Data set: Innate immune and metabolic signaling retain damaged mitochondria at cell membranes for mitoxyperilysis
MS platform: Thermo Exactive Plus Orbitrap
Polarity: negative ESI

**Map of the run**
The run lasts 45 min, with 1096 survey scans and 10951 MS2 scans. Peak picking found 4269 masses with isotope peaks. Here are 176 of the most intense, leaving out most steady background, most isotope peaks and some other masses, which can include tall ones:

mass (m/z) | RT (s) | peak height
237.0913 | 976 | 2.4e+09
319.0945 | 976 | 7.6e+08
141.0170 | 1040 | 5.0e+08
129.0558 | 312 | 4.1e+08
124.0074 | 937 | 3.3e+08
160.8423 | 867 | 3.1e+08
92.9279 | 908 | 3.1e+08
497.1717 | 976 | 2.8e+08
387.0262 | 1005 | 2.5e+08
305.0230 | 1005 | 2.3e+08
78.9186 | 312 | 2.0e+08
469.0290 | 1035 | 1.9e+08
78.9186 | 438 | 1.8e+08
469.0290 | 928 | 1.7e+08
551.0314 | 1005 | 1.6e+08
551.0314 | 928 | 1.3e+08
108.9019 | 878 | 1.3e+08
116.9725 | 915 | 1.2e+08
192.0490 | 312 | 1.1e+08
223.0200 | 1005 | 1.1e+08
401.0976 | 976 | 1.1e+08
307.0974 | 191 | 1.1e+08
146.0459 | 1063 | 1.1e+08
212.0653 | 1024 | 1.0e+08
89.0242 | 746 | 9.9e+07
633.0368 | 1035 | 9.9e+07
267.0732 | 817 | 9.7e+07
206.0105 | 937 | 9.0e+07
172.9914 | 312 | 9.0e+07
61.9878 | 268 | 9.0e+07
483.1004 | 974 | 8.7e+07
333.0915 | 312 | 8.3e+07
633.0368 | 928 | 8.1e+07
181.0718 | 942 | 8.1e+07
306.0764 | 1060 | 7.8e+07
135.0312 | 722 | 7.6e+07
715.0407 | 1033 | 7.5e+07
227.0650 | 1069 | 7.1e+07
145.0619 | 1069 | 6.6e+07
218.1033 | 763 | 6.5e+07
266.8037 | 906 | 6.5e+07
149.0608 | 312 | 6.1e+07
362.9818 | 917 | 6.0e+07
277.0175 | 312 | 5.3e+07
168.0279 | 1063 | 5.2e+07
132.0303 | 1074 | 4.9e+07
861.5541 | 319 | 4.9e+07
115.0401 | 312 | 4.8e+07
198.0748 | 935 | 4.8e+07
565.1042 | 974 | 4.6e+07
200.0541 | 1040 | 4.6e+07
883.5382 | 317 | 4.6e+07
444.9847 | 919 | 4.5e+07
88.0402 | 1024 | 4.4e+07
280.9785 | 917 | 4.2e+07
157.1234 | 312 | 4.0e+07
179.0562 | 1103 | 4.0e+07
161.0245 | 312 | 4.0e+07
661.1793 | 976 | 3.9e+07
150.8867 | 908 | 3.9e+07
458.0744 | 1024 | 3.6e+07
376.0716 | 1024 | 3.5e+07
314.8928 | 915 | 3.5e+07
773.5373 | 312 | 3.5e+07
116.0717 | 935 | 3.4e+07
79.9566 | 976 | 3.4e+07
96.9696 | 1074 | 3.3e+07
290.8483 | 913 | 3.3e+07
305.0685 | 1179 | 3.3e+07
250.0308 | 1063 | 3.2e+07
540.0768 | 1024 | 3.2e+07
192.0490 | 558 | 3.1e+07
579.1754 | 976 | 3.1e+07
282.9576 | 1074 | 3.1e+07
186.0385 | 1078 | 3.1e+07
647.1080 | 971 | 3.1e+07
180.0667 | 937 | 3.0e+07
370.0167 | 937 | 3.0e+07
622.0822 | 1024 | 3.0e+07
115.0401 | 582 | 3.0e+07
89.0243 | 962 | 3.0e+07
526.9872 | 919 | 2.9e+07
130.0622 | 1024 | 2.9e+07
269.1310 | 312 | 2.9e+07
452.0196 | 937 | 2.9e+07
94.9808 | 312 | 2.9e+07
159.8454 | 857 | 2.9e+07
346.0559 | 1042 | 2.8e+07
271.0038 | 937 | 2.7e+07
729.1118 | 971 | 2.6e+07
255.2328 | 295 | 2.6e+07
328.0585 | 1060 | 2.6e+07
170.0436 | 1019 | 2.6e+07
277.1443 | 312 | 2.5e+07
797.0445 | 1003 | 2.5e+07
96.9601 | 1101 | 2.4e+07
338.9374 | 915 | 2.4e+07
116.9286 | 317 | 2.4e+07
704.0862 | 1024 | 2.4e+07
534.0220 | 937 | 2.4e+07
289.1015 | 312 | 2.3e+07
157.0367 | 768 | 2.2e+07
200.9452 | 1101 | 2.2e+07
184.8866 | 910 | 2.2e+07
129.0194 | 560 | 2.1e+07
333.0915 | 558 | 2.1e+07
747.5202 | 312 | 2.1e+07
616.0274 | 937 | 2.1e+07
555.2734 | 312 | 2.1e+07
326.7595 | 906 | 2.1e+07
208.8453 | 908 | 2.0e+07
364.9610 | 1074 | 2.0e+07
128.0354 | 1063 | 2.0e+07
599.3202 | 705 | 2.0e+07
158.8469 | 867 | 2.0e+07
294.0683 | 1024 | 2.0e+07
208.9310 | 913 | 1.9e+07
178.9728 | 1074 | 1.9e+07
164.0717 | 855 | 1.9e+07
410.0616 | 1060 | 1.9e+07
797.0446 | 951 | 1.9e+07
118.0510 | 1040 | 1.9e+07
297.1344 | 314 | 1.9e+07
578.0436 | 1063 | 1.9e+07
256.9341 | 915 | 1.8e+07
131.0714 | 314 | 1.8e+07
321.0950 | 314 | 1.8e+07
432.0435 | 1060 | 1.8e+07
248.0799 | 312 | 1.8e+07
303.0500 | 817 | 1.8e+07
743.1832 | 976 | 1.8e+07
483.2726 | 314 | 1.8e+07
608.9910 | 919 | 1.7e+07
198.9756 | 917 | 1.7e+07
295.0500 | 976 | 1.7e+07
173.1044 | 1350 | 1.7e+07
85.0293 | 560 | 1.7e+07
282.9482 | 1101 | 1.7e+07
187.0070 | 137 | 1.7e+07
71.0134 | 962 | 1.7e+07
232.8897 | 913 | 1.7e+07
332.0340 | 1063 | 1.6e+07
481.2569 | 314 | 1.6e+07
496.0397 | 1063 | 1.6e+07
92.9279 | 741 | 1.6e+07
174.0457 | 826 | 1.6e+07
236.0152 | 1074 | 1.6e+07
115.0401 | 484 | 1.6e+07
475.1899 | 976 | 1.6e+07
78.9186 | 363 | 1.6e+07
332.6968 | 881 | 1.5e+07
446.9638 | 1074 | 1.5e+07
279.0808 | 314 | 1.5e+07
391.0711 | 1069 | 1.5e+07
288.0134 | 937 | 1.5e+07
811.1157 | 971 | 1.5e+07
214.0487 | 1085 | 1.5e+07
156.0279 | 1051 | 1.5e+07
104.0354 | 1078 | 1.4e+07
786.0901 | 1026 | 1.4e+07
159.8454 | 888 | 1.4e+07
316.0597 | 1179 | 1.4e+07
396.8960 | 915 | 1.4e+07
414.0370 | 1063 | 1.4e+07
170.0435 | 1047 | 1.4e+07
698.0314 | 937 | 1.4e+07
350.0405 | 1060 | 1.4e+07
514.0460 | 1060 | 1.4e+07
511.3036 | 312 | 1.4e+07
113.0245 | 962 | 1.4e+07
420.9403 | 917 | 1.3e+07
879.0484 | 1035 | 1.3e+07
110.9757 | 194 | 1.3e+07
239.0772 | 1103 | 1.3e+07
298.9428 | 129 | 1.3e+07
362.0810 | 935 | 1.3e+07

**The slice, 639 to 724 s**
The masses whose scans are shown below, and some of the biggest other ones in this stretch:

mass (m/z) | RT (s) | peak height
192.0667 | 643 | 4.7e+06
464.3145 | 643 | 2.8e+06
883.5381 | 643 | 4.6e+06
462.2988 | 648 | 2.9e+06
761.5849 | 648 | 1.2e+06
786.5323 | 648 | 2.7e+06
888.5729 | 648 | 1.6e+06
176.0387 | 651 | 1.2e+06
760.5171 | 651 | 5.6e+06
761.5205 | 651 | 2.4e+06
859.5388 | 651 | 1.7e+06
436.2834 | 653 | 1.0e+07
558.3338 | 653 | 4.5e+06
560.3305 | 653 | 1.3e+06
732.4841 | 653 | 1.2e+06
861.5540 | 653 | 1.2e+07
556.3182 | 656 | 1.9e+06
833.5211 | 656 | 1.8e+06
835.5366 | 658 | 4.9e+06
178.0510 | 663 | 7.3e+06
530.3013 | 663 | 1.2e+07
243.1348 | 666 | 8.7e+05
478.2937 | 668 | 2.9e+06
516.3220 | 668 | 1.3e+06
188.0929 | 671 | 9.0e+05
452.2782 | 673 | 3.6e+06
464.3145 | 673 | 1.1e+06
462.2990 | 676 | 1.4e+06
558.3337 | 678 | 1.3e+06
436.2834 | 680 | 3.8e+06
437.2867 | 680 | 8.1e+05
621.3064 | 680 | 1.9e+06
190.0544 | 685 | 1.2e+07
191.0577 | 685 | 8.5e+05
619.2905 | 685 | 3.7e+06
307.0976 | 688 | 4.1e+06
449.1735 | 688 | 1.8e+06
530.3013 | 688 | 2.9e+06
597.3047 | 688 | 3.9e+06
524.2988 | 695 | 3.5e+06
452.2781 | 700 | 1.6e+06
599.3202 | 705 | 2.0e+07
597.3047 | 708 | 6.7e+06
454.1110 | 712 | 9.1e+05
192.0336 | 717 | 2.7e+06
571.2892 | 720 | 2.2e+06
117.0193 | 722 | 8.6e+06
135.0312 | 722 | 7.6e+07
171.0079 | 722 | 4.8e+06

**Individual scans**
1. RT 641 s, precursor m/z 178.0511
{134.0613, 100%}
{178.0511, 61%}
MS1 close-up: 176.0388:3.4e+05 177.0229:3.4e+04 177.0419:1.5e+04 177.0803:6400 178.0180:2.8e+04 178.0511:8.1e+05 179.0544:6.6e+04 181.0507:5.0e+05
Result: Precursor loses CO2 to 134.0613. [M-H]- of C9H9NO3; a weak lead is Hippuric acid, O=C(O)CNC(=O)c1ccccc1 or something close to it. (p = 0.69).
Structure candidates for C9H9NO3 [M-H]-, most likely first:
  Hippuric acid, O=C(O)CNC(=O)c1ccccc1: 0.37
  something else: 0.63

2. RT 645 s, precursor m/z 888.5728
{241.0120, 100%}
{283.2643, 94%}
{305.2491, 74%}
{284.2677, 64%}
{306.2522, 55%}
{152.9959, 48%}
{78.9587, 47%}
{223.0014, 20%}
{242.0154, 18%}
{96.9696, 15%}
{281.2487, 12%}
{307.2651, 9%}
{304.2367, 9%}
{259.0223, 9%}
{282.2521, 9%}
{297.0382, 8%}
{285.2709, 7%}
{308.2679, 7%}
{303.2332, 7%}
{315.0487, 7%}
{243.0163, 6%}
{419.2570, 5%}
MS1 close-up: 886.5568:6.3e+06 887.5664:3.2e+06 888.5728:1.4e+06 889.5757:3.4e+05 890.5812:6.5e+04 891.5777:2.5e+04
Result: Probably PI 38:3, C47H85O13P, as [M-H]-. What was isolated is the M+1 isotope of that ion. (p = 0.89)

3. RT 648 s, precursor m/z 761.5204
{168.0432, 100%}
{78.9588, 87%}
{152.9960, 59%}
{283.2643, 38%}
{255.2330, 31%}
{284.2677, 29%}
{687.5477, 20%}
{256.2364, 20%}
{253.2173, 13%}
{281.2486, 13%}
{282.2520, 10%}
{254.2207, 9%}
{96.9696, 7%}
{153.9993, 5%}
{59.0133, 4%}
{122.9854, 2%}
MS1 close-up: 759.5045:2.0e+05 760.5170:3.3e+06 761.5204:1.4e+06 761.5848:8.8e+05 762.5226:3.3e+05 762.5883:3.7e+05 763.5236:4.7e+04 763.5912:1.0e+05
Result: Probably PS 34:1, C40H76NO10P, as [M-H]-. What was isolated is the M+1 isotope of that ion. (p = 0.73)

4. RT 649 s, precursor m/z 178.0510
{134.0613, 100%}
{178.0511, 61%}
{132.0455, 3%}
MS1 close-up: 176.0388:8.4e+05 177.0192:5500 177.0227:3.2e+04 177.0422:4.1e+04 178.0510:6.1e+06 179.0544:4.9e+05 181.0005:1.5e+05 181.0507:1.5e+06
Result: Precursor loses CO2 to 134.0613. [M-H]- of C9H9NO3; a weak lead is Hippuric acid, O=C(O)CNC(=O)c1ccccc1 or something close to it. (p = 0.69).
Structure candidates for C9H9NO3 [M-H]-, most likely first:
  Hippuric acid, O=C(O)CNC(=O)c1ccccc1: 0.37
  something else: 0.63

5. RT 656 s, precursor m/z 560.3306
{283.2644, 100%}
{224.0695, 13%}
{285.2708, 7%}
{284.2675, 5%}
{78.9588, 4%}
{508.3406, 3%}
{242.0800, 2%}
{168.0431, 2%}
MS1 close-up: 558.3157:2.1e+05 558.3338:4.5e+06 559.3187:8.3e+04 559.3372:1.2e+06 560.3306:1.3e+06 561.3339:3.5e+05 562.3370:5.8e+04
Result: A weak lead: LPC 18:0, C26H54NO7P, [M+Cl]-. What was isolated is the M+2 isotope of that ion. (p = 0.50)

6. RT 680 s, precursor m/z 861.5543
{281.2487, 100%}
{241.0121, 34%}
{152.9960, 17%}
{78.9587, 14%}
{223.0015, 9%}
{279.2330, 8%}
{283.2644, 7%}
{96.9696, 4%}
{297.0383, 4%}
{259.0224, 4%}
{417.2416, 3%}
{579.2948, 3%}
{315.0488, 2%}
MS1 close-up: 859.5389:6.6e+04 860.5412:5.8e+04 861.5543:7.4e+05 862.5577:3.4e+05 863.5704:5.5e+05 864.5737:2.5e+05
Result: Likely formula C45H83O13P ([M-H]-, ion C45H82O13P-). (p = 0.99)

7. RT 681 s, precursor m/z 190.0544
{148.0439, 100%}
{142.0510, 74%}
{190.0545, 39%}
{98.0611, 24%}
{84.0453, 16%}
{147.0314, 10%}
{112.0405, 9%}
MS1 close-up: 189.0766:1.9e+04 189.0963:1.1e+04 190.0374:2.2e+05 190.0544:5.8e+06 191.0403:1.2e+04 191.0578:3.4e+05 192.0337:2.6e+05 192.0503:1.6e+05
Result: Level 2: N-acetyl-dl-methionine | C7H13NO3S | [M-H]- | S(C)CCC(N=C(C)O)C(=O)O Regioisomers cannot be ruled out by MS2.

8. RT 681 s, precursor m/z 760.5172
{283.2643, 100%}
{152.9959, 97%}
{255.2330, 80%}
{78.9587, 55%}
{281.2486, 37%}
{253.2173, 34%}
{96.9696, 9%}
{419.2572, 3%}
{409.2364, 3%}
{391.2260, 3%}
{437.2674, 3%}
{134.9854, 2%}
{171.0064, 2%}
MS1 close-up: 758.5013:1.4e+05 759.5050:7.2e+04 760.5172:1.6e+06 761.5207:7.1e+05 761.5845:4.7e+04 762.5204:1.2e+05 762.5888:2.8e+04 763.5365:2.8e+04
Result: Likely formula C40H76NO10P ([M-H]-, ion C40H75NO10P-). (p = 0.97)

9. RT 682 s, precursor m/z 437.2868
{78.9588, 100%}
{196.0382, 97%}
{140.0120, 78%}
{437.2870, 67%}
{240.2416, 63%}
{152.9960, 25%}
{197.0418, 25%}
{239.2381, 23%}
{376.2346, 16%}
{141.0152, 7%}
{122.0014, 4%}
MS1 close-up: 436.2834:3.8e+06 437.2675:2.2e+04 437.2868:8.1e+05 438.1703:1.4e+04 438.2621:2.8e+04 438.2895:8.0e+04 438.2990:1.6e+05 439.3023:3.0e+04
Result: The ion is C21H43NO6P-. What was isolated is the M+1 isotope of that ion. (p = 0.98)

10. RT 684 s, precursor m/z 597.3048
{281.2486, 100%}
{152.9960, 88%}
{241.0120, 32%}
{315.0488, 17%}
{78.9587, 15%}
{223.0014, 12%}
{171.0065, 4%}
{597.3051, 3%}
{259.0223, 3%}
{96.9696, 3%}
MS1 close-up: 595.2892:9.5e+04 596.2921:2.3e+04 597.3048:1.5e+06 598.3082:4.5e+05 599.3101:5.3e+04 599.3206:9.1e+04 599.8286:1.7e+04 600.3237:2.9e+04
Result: Assigned product ions: 315.0488 C9H16O10P-, 281.2486 C18H33O2-, 241.0120 C6H10O8P-, 223.0014 C6H8O7P-, 152.9960 C3H6O5P-, 78.9587 O3P-. lysophosphatidylinositol; LPI 18:1; C27H51O12P; [M-H]-. Double-bond position and branching are not determined.

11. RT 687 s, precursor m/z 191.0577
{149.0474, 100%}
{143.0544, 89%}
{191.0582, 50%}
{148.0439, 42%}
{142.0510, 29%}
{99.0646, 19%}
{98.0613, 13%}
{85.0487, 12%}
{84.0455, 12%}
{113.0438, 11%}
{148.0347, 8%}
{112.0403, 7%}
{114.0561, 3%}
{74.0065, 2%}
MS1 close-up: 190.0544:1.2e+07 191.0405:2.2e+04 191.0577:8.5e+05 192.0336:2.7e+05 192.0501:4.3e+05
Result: Precursor loses C2H2O to 149.0474, CH4S to 143.0544. The ion is C7H12NO3S-. What was isolated is the M+1 isotope of that ion.

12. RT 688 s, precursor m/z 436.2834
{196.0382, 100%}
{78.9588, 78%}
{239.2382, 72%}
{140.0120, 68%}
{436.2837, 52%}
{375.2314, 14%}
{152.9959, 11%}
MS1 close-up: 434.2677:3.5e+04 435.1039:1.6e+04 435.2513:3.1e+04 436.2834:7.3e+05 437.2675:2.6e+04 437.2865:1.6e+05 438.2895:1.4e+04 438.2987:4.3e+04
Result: Assigned product ions: 239.2382 C16H31O-, 196.0382 C5H11NO5P-, 78.9588 O3P-. The ion is C21H43NO6P-. (p = 1.00)

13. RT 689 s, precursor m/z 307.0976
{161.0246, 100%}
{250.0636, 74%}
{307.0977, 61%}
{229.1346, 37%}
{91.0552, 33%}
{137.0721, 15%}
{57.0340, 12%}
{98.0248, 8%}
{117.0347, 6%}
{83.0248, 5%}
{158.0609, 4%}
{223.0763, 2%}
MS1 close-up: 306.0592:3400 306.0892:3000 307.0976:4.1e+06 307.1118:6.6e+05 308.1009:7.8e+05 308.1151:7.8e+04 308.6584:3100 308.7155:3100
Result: Likely formula C19H16O4 ([M-H]-, ion C19H15O4-). (p = 0.99)

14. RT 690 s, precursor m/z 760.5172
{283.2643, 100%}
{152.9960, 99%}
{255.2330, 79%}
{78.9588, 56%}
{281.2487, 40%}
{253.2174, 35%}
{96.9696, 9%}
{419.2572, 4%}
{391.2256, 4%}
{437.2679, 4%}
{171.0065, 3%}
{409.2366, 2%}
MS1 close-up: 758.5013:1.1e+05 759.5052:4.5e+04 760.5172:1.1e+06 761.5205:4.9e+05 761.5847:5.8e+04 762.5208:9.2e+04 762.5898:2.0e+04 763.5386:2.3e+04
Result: Likely formula C40H76NO10P ([M-H]-, ion C40H75NO10P-). (p = 0.97)

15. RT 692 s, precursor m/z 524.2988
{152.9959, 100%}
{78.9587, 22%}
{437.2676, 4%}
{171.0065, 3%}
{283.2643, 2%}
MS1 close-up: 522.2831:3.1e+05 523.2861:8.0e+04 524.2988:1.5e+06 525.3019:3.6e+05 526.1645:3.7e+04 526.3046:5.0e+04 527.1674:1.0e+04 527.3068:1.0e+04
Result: Characteristic ions: 152.9959 glycerophosphate minus water, 78.9587 metaphosphate. LPS 18:0, C24H48NO9P, [M-H]- (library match). Branching and the place of the chain on the backbone are not determined.

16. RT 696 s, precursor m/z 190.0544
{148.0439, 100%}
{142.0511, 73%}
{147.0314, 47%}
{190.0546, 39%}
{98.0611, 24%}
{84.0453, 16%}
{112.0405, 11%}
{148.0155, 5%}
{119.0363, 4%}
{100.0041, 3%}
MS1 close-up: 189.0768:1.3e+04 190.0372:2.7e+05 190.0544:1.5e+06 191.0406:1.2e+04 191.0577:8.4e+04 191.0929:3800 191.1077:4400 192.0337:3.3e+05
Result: [M-H]- of N-acetyl-dl-methionine (C7H13NO3S); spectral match. CSCCC(N=C(C)O)C(=O)O Stereochemistry is not determined.

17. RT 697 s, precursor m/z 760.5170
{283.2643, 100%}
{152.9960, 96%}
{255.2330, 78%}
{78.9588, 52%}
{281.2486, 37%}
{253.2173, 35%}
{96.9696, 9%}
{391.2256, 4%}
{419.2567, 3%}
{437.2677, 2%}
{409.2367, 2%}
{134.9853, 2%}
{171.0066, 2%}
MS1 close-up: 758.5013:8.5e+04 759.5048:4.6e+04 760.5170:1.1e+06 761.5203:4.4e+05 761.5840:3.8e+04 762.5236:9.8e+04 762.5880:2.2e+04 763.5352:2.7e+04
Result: Likely formula C40H76NO10P ([M-H]-, ion C40H75NO10P-). (p = 0.97) Likely class: Glycerophospholipids.

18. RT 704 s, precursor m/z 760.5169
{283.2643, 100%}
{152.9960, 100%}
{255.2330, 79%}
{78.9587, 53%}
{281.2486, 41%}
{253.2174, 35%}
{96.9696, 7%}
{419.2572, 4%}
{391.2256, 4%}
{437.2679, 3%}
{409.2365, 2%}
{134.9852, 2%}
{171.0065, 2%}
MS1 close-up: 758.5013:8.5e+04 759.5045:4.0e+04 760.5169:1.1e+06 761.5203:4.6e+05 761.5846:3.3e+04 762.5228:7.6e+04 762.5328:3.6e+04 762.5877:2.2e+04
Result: Likely formula C40H76NO10P ([M-H]-, ion C40H75NO10P-). (p = 0.97)

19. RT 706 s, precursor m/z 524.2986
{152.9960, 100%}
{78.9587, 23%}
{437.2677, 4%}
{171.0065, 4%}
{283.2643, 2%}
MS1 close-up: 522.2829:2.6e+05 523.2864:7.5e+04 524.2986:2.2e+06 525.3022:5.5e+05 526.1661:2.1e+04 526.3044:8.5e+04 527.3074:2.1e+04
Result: Losses: C3H5NO2 (a serine residue) to 437.2677. Characteristic ions: 283.2643 fatty acyl carboxylate 18:0, 152.9960 glycerophosphate minus water, 78.9587 metaphosphate. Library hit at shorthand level: LPS 18:0 | C24H48NO9P | [M-H]-. The spectrum gives chain length, not branching or attachment site.

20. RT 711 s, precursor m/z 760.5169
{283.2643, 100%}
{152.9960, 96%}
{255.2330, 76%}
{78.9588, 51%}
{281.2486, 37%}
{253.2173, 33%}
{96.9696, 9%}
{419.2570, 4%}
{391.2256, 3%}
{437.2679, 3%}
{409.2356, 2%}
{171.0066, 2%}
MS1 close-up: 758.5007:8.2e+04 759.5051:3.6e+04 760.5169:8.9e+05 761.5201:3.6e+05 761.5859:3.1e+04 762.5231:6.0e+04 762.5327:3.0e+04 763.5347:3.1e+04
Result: Likely formula C40H76NO10P ([M-H]-, ion C40H75NO10P-). (p = 0.97)

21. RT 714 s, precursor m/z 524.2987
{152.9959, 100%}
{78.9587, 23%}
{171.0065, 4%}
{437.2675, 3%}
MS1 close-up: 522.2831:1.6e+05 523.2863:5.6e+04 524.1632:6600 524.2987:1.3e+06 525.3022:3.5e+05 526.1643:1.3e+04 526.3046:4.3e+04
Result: [M-H]- of LPS 18:0, C24H48NO9P; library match, given at the level the spectrum supports. Branching and the place of the chain on the backbone are not determined.

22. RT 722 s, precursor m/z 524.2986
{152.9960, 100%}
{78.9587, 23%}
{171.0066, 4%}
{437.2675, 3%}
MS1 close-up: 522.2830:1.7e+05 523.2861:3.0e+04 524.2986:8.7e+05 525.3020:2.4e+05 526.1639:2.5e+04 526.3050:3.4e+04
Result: Fragment formulas: 171.0066 C3H8O6P-, 152.9960 C3H6O5P-, 78.9587 O3P-. [M-H]- of LPS 18:0, C24H48NO9P; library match, given at the level the spectrum supports.

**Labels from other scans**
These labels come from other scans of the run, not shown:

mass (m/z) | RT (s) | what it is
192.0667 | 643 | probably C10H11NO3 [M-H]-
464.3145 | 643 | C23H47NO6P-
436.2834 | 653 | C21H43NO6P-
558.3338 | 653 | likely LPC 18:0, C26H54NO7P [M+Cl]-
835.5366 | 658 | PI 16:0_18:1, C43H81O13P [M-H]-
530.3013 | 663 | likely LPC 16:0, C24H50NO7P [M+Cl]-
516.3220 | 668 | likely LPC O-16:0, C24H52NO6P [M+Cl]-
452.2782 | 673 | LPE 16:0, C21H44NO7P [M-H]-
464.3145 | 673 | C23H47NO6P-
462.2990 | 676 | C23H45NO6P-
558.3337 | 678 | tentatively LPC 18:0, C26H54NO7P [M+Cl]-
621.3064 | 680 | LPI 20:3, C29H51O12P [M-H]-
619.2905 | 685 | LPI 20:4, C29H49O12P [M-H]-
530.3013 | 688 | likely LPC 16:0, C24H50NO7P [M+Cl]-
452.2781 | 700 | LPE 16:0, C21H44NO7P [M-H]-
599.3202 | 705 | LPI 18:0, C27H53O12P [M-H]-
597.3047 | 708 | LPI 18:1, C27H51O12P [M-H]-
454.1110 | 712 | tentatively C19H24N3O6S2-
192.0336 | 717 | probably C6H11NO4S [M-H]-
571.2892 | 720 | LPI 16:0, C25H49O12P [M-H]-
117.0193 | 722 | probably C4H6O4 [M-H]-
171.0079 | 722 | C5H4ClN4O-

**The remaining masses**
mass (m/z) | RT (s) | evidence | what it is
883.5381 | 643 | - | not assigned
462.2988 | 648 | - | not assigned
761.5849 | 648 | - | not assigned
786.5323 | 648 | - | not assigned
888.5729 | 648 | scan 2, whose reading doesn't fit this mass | not assigned
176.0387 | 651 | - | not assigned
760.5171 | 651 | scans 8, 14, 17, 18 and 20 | probably C40H76NO10P [M-H]-
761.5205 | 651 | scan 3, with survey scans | probably an isotope peak of 760.5171
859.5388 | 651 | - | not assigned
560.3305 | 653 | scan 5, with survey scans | probably an isotope peak of 558.3338
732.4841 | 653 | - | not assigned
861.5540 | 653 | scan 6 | probably C45H83O13P [M-H]-
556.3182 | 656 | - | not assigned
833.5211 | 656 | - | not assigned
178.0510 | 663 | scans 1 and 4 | tentatively Hippuric acid or an isomer, C9H9NO3 [M-H]-
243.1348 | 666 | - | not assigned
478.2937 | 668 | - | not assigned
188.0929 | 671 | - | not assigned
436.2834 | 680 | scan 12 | C21H43NO6P-
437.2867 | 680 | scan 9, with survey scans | probably an isotope peak of 436.2834
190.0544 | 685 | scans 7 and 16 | putatively N-acetyl-dl-methionine, C7H13NO3S [M-H]-
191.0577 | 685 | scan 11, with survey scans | probably an isotope peak of 190.0544
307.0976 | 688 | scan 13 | probably C19H16O4 [M-H]-
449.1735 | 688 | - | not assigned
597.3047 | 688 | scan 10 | LPI 18:1, C27H51O12P [M-H]-
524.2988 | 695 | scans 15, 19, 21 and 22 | putatively LPS 18:0, C24H48NO9P [M-H]-
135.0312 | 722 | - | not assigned